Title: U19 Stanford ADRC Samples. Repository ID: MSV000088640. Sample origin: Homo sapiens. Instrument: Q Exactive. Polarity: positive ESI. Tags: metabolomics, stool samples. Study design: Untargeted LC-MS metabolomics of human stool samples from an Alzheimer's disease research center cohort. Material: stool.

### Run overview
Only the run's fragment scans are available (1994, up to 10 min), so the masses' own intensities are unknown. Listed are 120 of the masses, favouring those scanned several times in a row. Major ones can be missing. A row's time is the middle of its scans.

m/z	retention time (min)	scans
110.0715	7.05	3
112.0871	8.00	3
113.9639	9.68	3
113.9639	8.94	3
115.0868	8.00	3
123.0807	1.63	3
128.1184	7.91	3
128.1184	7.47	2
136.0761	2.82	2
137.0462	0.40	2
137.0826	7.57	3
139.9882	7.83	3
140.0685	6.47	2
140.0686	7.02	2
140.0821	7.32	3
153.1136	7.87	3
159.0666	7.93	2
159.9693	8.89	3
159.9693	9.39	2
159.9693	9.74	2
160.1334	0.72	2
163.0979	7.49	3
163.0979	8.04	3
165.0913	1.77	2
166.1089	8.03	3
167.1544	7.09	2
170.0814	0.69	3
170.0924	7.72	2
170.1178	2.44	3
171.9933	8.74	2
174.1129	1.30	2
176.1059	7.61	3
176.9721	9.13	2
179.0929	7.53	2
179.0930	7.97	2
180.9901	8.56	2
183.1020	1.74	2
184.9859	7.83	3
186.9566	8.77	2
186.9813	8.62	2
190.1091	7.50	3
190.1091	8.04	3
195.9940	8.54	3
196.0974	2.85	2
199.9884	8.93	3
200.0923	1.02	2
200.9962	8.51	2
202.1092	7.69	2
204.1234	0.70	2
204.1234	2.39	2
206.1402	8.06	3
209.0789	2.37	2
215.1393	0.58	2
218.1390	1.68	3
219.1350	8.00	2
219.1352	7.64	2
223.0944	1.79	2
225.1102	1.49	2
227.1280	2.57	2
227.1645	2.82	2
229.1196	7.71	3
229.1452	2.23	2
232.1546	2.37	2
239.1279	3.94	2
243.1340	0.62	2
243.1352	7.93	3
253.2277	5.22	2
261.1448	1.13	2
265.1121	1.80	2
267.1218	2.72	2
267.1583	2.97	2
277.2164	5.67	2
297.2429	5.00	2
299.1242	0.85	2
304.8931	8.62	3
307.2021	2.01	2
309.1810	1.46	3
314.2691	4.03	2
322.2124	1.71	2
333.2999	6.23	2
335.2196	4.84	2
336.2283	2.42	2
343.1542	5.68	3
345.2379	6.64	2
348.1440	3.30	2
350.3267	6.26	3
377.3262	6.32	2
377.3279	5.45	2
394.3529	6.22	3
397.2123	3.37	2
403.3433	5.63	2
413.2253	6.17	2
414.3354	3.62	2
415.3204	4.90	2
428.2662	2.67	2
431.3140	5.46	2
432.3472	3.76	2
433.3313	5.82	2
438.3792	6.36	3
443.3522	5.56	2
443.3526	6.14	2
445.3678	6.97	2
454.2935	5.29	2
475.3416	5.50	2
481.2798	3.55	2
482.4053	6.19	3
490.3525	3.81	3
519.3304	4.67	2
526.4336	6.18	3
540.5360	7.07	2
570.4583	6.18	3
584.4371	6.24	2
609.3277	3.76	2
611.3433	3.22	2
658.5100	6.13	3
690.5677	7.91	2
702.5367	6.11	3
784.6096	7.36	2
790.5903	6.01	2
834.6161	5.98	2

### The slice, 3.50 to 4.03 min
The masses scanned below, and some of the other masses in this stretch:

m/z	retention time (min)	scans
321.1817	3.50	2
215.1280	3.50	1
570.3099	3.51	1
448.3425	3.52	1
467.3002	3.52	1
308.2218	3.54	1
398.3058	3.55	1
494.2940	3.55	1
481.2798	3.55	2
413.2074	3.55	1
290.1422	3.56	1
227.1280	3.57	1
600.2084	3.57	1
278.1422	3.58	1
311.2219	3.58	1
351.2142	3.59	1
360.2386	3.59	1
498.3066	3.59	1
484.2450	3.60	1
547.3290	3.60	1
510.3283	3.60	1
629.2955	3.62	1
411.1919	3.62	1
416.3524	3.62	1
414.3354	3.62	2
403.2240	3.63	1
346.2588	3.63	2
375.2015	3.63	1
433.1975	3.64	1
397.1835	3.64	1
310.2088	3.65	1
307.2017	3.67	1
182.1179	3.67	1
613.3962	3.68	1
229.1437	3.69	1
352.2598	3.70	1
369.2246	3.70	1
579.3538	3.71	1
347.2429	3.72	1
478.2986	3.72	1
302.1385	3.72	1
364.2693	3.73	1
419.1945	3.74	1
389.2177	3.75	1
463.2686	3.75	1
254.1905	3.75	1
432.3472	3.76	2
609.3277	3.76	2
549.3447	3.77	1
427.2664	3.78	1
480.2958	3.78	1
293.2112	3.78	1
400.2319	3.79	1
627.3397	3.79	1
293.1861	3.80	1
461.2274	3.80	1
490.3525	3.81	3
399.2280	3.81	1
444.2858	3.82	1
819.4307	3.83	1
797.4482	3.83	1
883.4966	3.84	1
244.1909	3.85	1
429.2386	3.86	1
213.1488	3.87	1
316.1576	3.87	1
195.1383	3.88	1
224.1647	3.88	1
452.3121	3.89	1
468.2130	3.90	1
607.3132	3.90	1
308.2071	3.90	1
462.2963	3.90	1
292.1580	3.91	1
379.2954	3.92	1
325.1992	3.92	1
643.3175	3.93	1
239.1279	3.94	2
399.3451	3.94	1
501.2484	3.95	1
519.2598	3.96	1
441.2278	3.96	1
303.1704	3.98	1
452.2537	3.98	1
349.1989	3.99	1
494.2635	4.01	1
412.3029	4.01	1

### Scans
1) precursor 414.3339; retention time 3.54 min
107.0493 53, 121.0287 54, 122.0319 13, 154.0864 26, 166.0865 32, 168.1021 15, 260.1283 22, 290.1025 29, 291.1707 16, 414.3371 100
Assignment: Low-mass fragments fit 154.0864 C8H12NO2+, 107.0493 C7H7O+.

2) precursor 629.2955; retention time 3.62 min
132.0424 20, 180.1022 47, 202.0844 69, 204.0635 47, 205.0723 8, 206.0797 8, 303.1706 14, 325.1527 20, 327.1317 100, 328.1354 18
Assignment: Best ion formula, uncertain: C33H42N4NaO7+.
Assigned peaks: 327.1317 C16H20N2NaO4+; 325.1527 C17H22N2NaO3+; 303.1706 C17H23N2O3+; 206.0797 C9H13NNaO3+; 205.0723 C9H9N4O2+; 204.0635 C9H11NNaO3+; 202.0844 C10H13NNaO2+; 180.1022 C10H14NO2+; 132.0424 C6H7NNaO+

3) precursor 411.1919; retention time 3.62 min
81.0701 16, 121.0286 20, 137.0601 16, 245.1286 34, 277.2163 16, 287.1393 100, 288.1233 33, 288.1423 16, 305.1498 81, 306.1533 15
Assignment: Tentative formulas, best first: C23H27N2O5+ 0.71. Top candidate: [M+H]+ of C23H26N2O5. If C23H27N2O5+: assigned ions: 305.1498 C16H21N2O4+, 288.1233 C16H18NO4+, 287.1393 C16H19N2O3+, 245.1286 C14H17N2O2+, 137.0601 C8H9O2+, 121.0286 C7H5O2+, 81.0701 C6H9+.

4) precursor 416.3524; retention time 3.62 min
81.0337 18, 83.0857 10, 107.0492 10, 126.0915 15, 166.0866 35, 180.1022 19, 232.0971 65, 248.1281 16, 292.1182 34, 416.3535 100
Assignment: Low-mass fragments fit 126.0915 C7H12NO+, 107.0492 C7H7O+, 83.0857 C6H11+, 81.0337 C5H5O+.

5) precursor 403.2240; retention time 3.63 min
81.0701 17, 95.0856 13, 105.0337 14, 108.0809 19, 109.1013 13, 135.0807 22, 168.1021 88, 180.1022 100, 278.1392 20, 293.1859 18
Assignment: Low-mass fragments fit 135.0807 C9H11O+, 109.1013 C8H13+, 108.0809 C7H10N+, 95.0856 C7H11+, 81.0701 C6H9+. Tentative formulas, best first: C22H31N2O5+ 0.28.

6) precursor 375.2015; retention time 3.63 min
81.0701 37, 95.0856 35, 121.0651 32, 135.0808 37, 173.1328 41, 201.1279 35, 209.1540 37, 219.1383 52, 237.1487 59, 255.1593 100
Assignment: Ion C18H31O8+, likely [M+H]+ of C18H30O8; structure open.
Assigned peaks: 255.1593 C14H23O4+; 237.1487 C14H21O3+; 209.1540 C13H21O2+; 201.1279 C14H17O+; 173.1328 C13H17+; 135.0808 C9H11O+; 121.0651 C8H9O+; 95.0856 C7H11+; 81.0701 C6H9+

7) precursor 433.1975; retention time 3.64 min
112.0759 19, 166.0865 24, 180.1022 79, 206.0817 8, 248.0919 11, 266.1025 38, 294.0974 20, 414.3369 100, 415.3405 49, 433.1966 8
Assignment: Low-mass fragments fit 112.0759 C6H10NO+.

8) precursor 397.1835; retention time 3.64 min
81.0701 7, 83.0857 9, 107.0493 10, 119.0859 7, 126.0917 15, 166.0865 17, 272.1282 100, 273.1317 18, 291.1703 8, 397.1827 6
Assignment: Elutes with scan 6, and the two masses fit one molecule, C18H30O8, as [M+H]+ there and [M+Na]+ here. So this ion is probably C18H30NaO8+.

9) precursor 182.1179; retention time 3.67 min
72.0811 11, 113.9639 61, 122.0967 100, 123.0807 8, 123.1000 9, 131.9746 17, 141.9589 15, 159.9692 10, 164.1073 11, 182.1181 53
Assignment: Ion C10H16NO2+, likely [M+H]+ of C10H15NO2; structure open.
Assigned peaks: 182.1181 C10H16NO2+ (precursor); 164.1073 C10H14NO+ (loss of H2O); 123.0807 C8H11O+ (loss of C2H5NO); 122.0967 C8H12N+ (loss of C2H4O2); 72.0811 C4H10N+
Possible structures for C10H15NO2 [M+H]+ (probability): 3-(2,4,5-trimethyl-1H-pyrrol-3-yl)propanoic acid, Cc1[nH]c(C)c(CCC(=O)O)c1C (13%); 3-(3,4,5-trimethyl-1H-pyrrol-2-yl)propanoic acid, Cc1[nH]c(CCC(=O)O)c(C)c1C (6%); none of these (81%)

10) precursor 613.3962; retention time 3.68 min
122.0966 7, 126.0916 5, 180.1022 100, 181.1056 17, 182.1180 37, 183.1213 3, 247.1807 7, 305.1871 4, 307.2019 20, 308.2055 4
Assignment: Low-mass fragments fit 122.0966 C8H12N+. Tentative formulas, best first: C34H53N4O6+ 0.15.

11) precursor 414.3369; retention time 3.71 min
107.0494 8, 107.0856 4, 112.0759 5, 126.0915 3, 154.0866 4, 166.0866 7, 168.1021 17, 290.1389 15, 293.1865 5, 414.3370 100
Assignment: Best ion formula, uncertain: C27H44NO2+.
Assigned peaks: 414.3370 C27H44NO2+ (precursor); 168.1021 C9H14NO2+; 166.0866 C9H12NO2+; 154.0866 C8H12NO2+; 126.0915 C7H12NO+; 112.0759 C6H10NO+; 107.0856 C8H11+; 107.0494 C7H7O+
Possible structures for C27H43NO2 [M+H]+ (probability): Solasodine, CC1CCC2(NC1)OC1CC3C4CC=C5CC(O)CCC5(C)C4CCC3(C)C1C2C (28%); CC(C)CCC1OC2CC3C4CCC5=CC(=O)C(N)CC5(C)C4CCC3(C)C2C1C (8%); CC(C)CCC1OC2CC3C4CCC5=CC(=O)CC(N)C5(C)C4CCC3(C)C2C1C (6%); none of these (58%)

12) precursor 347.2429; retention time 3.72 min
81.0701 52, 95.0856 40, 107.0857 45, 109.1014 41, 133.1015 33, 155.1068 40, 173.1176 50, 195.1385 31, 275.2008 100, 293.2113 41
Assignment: Ion C18H35O6+, likely [M+H]+ of C18H34O6; structure open.
Assigned peaks: 293.2113 C18H29O3+ (loss of 3 H2O); 275.2008 C18H27O2+; 173.1176 C9H17O3+; 155.1068 C9H15O2+; 133.1015 C10H13+; 109.1014 C8H13+; 107.0857 C8H11+; 95.0856 C7H11+; 81.0701 C6H9+

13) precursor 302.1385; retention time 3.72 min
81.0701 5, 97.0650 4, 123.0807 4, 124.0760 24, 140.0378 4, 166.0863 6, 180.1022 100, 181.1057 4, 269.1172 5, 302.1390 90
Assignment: Ion C17H20NO4+, likely [M+H]+ of C17H19NO4; structure open.
Assigned peaks: 302.1390 C17H20NO4+ (precursor); 180.1022 C10H14NO2+; 166.0863 C9H12NO2+; 124.0760 C7H10NO+; 123.0807 C8H11O+; 97.0650 C6H9O+; 81.0701 C6H9+

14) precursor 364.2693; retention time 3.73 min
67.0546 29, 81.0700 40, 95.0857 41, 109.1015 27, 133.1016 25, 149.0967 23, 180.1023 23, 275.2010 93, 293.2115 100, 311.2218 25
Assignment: Elutes with scan 12, and together they fit one molecule, C18H34O6, as [M+H]+ there and [M+NH4]+ here. That would make the ion C18H38NO6+.
Assigned peaks: 311.2218 C18H31O4+ (loss of 2 H2O + NH3); 293.2115 C18H29O3+; 275.2010 C18H27O2+; 180.1023 C10H14NO2+; 149.0967 C10H13O+; 133.1016 C10H13+; 109.1015 C8H13+; 95.0857 C7H11+; 81.0700 C6H9+; 67.0546 C5H7+

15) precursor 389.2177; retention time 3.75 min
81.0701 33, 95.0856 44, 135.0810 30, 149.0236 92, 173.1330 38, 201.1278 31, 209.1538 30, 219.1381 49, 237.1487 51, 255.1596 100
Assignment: Ion C19H33O8+, likely [M+H]+ of C19H32O8; structure open.
Assigned peaks: 255.1596 C14H23O4+; 237.1487 C14H21O3+; 209.1538 C13H21O2+; 201.1278 C14H17O+; 173.1330 C13H17+; 149.0236 C8H5O3+; 135.0810 C9H11O+; 95.0856 C7H11+; 81.0701 C6H9+

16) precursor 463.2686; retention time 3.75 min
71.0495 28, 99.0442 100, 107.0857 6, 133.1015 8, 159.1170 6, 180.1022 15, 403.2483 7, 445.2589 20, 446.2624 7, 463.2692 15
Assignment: Composition C26H39O7+; not identified further.
Assigned peaks: 463.2692 C26H39O7+ (precursor); 445.2589 C26H37O6+ (loss of H2O); 403.2483 C24H35O5+ (loss of C2H4O2); 159.1170 C12H15+; 133.1015 C10H13+; 107.0857 C8H11+; 99.0442 C5H7O2+; 71.0495 C4H7O+

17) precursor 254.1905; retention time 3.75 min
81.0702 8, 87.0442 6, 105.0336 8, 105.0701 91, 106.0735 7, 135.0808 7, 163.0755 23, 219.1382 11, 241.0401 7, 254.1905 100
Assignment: Composition C18H24N+; not identified further.
Assigned peaks: 254.1905 C18H24N+ (precursor); 105.0701 C8H9+; 81.0702 C6H9+

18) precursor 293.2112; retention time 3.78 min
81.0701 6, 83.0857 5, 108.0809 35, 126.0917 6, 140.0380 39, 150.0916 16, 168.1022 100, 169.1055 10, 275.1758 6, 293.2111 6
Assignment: Composition C18H29O3+; not identified further. A better scan would help confirm this. Much of the strong signal is not assigned to this ion.

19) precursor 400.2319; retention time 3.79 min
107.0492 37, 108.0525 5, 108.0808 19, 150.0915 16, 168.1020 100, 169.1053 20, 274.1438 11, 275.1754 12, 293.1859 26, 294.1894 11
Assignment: Ion C23H31N2O4+, likely [M+H]+ of C23H30N2O4; structure open. The selected precursor is its M+1 isotope peak.

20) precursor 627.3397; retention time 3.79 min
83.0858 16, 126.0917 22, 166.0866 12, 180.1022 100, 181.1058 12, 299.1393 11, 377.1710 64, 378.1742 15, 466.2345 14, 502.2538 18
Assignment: Ion C33H47N4O8+, likely [M+H]+ of C33H46N4O8; structure open. Likely class: Tetrapyrroles and derivatives.
Assigned peaks: 466.2345 C26H32N3O5+; 377.1710 C19H25N2O6+; 299.1393 C17H19N2O3+; 180.1022 C10H14NO2+; 166.0866 C9H12NO2+; 126.0917 C7H12NO+; 83.0858 C6H11+

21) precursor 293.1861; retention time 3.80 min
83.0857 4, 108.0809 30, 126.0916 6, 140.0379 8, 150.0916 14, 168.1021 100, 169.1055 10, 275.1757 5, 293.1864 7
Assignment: Composition C16H25N2O3+; not identified further.
Assigned peaks: 293.1864 C16H25N2O3+ (precursor); 275.1757 C16H23N2O2+ (loss of H2O); 168.1021 C9H14NO2+; 150.0916 C9H12NO+; 126.0916 C7H12NO+; 108.0809 C7H10N+

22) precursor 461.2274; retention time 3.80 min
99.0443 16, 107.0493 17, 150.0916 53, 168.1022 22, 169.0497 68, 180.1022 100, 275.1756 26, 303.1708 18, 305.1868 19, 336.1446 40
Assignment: Low-mass fragments fit 169.0497 C8H9O4+, 150.0916 C9H12NO+, 107.0493 C7H7O+, 99.0443 C5H7O2+.

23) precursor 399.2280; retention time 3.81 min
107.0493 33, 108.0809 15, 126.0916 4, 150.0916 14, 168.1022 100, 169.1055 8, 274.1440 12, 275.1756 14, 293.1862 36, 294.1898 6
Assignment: Best ion formula, uncertain: C23H31N2O4+.
Assigned peaks: 293.1862 C16H25N2O3+; 275.1756 C16H23N2O2+; 274.1440 C16H20NO3+; 168.1022 C9H14NO2+; 150.0916 C9H12NO+; 108.0809 C7H10N+; 107.0493 C7H7O+

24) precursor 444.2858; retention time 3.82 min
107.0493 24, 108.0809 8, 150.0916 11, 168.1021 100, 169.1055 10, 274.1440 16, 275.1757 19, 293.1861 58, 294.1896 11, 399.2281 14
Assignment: Best ion formula, uncertain: C25H38N3O4+.
Assigned peaks: 399.2281 C23H31N2O4+ (loss of C2H7N); 293.1861 C16H25N2O3+; 275.1757 C16H23N2O2+; 274.1440 C16H20NO3+; 168.1021 C9H14NO2+; 150.0916 C9H12NO+; 108.0809 C7H10N+; 107.0493 C7H7O+

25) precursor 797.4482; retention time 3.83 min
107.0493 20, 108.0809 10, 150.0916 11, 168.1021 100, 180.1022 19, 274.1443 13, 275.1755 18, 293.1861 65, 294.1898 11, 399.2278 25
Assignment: Low-mass fragments fit 150.0916 C9H12NO+, 108.0809 C7H10N+, 107.0493 C7H7O+.

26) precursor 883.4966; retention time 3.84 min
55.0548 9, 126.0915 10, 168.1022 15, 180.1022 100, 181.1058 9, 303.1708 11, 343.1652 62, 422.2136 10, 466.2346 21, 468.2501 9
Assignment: Low-mass fragments fit 126.0915 C7H12NO+, 55.0548 C4H7+.

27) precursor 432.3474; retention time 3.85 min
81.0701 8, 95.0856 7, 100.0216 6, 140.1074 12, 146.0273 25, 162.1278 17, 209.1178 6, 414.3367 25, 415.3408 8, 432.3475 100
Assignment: Ion C27H46NO3+, likely [M+H]+ of C27H45NO3; structure open. Likely class: Steroids and steroid derivatives.
Assigned peaks: 432.3475 C27H46NO3+ (precursor); 414.3367 C27H44NO2+ (loss of H2O); 209.1178 C12H17O3+; 162.1278 C11H16N+; 140.1074 C8H14NO+; 95.0856 C7H11+; 81.0701 C6H9+

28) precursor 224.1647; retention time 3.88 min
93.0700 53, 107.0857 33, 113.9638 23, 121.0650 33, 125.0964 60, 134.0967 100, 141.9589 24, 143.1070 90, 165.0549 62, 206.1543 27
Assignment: Ion C13H22NO2+, likely [M+H]+ of C13H21NO2; structure open.
Assigned peaks: 206.1543 C13H20NO+ (loss of H2O); 143.1070 C8H15O2+ (loss of C5H7N); 134.0967 C9H12N+ (loss of C4H10O2); 125.0964 C8H13O+ (loss of C5H9NO); 121.0650 C8H9O+; 107.0857 C8H11+; 93.0700 C7H9+

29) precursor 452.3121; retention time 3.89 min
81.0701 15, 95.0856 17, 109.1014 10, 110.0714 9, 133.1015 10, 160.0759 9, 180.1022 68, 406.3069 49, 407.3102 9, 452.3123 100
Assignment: Ion C24H42N3O5+, likely [M+H]+ of C24H41N3O5; structure open. A better scan would help confirm this.
Assigned peaks: 452.3123 C24H42N3O5+ (precursor); 406.3069 C23H40N3O3+ (loss of CH2O2); 180.1022 C10H14NO2+; 160.0759 C10H10NO+; 133.1015 C10H13+; 110.0714 C5H8N3+; 109.1014 C8H13+; 95.0856 C7H11+; 81.0701 C6H9+
Possible structures for C24H41N3O5 [M+H]+ (probability): O=C(O)CCCCCCCCCCCCCCCCC(=O)NC(Cc1cnc[nH]1)C(=O)O (in silico) (13%); none of these (87%)

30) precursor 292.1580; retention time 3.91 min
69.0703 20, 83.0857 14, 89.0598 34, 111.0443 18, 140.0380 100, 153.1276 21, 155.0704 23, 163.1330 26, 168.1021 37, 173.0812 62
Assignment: Best ion formula, uncertain: C13H26NO4S+.
Assigned peaks: 173.0812 C8H13O4+; 168.1021 C9H14NO2+; 163.1330 C8H19O3+; 155.0704 C8H11O3+; 153.1276 C10H17O+; 140.0380 C3H10NO3S+; 111.0443 C6H7O2+; 89.0598 C4H9O2+; 83.0857 C6H11+; 69.0703 C5H9+

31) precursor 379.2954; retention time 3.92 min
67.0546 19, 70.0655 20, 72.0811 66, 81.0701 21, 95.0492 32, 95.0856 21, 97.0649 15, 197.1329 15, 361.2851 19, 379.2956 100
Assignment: Best ion formula, uncertain: C22H39N2O3+.
Assigned peaks: 379.2956 C22H39N2O3+ (precursor); 361.2851 C22H37N2O2+ (loss of H2O); 197.1329 C15H17+; 97.0649 C6H9O+; 95.0856 C7H11+; 95.0492 C6H7O+; 81.0701 C6H9+; 72.0811 C4H10N+; 70.0655 C4H8N+; 67.0546 C5H7+

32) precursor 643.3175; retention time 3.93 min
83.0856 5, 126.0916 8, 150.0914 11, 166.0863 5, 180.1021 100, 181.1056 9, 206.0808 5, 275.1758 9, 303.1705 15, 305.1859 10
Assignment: Composition C33H47N4O7S+; not identified further. Likely class: Tetrapyrroles and derivatives.
Assigned peaks: 305.1859 C17H25N2O3+; 303.1705 C17H23N2O3+; 275.1758 C16H23N2O2+; 206.0808 C11H12NO3+; 180.1021 C10H14NO2+; 166.0863 C9H12NO2+; 150.0914 C9H12NO+; 126.0916 C7H12NO+; 83.0856 C6H11+

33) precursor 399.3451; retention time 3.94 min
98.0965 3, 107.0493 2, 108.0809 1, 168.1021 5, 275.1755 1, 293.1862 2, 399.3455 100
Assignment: Low-mass fragments fit 108.0809 C7H10N+, 107.0493 C7H7O+, 98.0965 C6H12N+.

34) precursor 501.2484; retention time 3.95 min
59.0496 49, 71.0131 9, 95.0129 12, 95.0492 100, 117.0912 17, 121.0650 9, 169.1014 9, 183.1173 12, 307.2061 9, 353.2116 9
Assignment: Composition C28H37O8+; not identified further.
Assigned peaks: 353.2116 C23H29O3+; 307.2061 C22H27O+; 183.1173 C14H15+; 169.1014 C13H13+; 121.0650 C8H9O+; 117.0912 C6H13O2+; 95.0492 C6H7O+; 95.0129 C5H3O2+; 71.0131 C3H3O2+; 59.0496 C3H7O+

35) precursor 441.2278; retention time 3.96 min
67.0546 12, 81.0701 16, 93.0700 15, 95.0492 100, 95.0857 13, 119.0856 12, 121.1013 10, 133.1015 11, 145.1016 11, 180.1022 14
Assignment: Composition C26H33O6+; not identified further.
Assigned peaks: 145.1016 C11H13+; 133.1015 C10H13+; 121.1013 C9H13+; 119.0856 C9H11+; 95.0857 C7H11+; 95.0492 C6H7O+; 93.0700 C7H9+; 81.0701 C6H9+; 67.0546 C5H7+

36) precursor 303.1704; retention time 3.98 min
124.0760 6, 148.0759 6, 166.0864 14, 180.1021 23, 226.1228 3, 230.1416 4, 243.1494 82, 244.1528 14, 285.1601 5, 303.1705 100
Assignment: Composition C17H23N2O3+; not identified further. Likely class: Tetrapyrroles and derivatives.
Assigned peaks: 303.1705 C17H23N2O3+ (precursor); 285.1601 C17H21N2O2+ (loss of H2O); 243.1494 C15H19N2O+ (loss of C2H4O2); 180.1021 C10H14NO2+; 166.0864 C9H12NO2+; 148.0759 C9H10NO+; 124.0760 C7H10NO+

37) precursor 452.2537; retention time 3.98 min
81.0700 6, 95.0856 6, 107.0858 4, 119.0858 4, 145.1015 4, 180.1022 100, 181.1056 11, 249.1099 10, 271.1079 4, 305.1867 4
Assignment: Low-mass fragments fit 95.0856 C7H11+, 81.0700 C6H9+.

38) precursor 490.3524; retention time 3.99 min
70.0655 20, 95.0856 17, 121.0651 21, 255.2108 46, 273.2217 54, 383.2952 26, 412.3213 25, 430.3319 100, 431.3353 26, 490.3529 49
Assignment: Composition C29H48NO5+; not identified further. Likely class: Steroids and steroid derivatives.
Assigned peaks: 490.3529 C29H48NO5+ (precursor); 430.3319 C27H44NO3+ (loss of C2H4O2); 412.3213 C27H42NO2+ (loss of C2H6O3); 383.2952 C26H39O2+; 273.2217 C19H29O+; 255.2108 C19H27+; 121.0651 C8H9O+; 95.0856 C7H11+; 70.0655 C4H8N+

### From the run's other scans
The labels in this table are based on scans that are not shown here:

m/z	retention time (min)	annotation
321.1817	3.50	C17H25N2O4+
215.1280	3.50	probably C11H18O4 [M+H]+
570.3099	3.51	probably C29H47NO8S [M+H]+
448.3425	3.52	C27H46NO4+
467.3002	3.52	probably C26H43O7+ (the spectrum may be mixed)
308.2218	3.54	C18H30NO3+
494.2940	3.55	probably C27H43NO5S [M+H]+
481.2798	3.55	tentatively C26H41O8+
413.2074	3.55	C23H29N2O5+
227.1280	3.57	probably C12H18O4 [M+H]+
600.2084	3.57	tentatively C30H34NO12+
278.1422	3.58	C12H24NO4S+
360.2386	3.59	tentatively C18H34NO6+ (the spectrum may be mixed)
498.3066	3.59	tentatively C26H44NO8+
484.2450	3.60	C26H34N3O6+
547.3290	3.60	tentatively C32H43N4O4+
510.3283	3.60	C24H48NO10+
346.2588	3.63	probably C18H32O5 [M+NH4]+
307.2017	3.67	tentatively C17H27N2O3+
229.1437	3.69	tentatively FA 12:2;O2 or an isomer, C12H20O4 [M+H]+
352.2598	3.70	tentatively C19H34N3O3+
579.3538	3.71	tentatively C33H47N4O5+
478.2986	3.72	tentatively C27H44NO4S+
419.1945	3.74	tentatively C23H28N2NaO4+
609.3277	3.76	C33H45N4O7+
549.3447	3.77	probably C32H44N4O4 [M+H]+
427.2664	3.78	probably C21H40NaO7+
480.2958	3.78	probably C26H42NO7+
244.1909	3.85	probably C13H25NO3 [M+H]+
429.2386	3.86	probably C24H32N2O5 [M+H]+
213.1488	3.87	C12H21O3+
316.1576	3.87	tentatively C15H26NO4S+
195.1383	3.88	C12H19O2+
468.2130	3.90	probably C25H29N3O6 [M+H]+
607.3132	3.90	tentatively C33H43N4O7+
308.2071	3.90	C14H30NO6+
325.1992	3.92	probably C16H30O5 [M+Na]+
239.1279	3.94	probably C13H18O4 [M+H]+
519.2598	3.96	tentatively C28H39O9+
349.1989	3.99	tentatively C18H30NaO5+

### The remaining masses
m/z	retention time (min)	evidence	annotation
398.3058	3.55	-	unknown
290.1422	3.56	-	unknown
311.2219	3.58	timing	probably [M+H-H2O]+ of the molecule that gives 346.2588 (C18H32O5)
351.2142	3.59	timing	probably [M+Na]+ of the molecule that gives 346.2588 (C18H32O5)
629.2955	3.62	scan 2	tentatively C33H42N4NaO7+
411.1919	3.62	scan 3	unknown
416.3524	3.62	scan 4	unknown
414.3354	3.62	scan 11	tentatively C27H44NO2+
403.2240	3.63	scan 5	unknown
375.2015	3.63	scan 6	probably C18H30O8 [M+H]+
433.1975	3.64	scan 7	unknown
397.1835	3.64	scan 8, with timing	probably [M+Na]+ of the molecule that gives 375.2015 (C18H30O8)
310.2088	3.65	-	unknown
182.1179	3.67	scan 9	probably C10H15NO2 [M+H]+
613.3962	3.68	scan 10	unknown
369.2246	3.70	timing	probably [M+Na]+ of the molecule that gives 347.2429 (C18H34O6)
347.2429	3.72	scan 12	probably C18H34O6 [M+H]+
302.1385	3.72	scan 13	probably C17H19NO4 [M+H]+
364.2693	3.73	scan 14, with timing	probably [M+NH4]+ of the molecule that gives 347.2429 (C18H34O6)
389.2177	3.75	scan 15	probably C19H32O8 [M+H]+
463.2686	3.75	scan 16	C26H39O7+
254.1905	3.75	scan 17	C18H24N+
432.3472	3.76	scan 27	probably C27H45NO3 [M+H]+
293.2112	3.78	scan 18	probably C18H29O3+ (the spectrum may be mixed)
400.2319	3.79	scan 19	perhaps an isotope peak of C23H31N2O4+
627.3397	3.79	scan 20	probably C33H46N4O8 [M+H]+
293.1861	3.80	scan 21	C16H25N2O3+
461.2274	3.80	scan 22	unknown
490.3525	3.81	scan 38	C29H48NO5+
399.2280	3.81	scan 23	tentatively C23H31N2O4+
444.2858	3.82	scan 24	tentatively C25H38N3O4+
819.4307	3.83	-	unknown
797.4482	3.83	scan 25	unknown
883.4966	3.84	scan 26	unknown
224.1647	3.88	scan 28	probably C13H21NO2 [M+H]+
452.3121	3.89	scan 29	probably C24H41N3O5 [M+H]+
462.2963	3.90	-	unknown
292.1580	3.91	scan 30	tentatively C13H26NO4S+
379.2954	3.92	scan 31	tentatively C22H39N2O3+
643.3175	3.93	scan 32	C33H47N4O7S+
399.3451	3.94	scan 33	unknown
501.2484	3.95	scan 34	C28H37O8+
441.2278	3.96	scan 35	C26H33O6+
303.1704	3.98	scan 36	C17H23N2O3+
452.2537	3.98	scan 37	unknown
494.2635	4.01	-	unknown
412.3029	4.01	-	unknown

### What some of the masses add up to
- At 3.63 min, 3 masses probably come from one molecule, C18H32O5: 346.2588 [M+NH4]+, 351.2142 [M+Na]+ and 311.2219 [M+H-H2O]+.
- At 3.63 min, 2 masses probably come from one molecule, C18H30O8: 375.2015 [M+H]+ and 397.1835 [M+Na]+.
- At 3.72 min, 3 masses probably come from one molecule, C18H34O6: 347.2429 [M+H]+, 369.2246 [M+Na]+ and 364.2693 [M+NH4]+.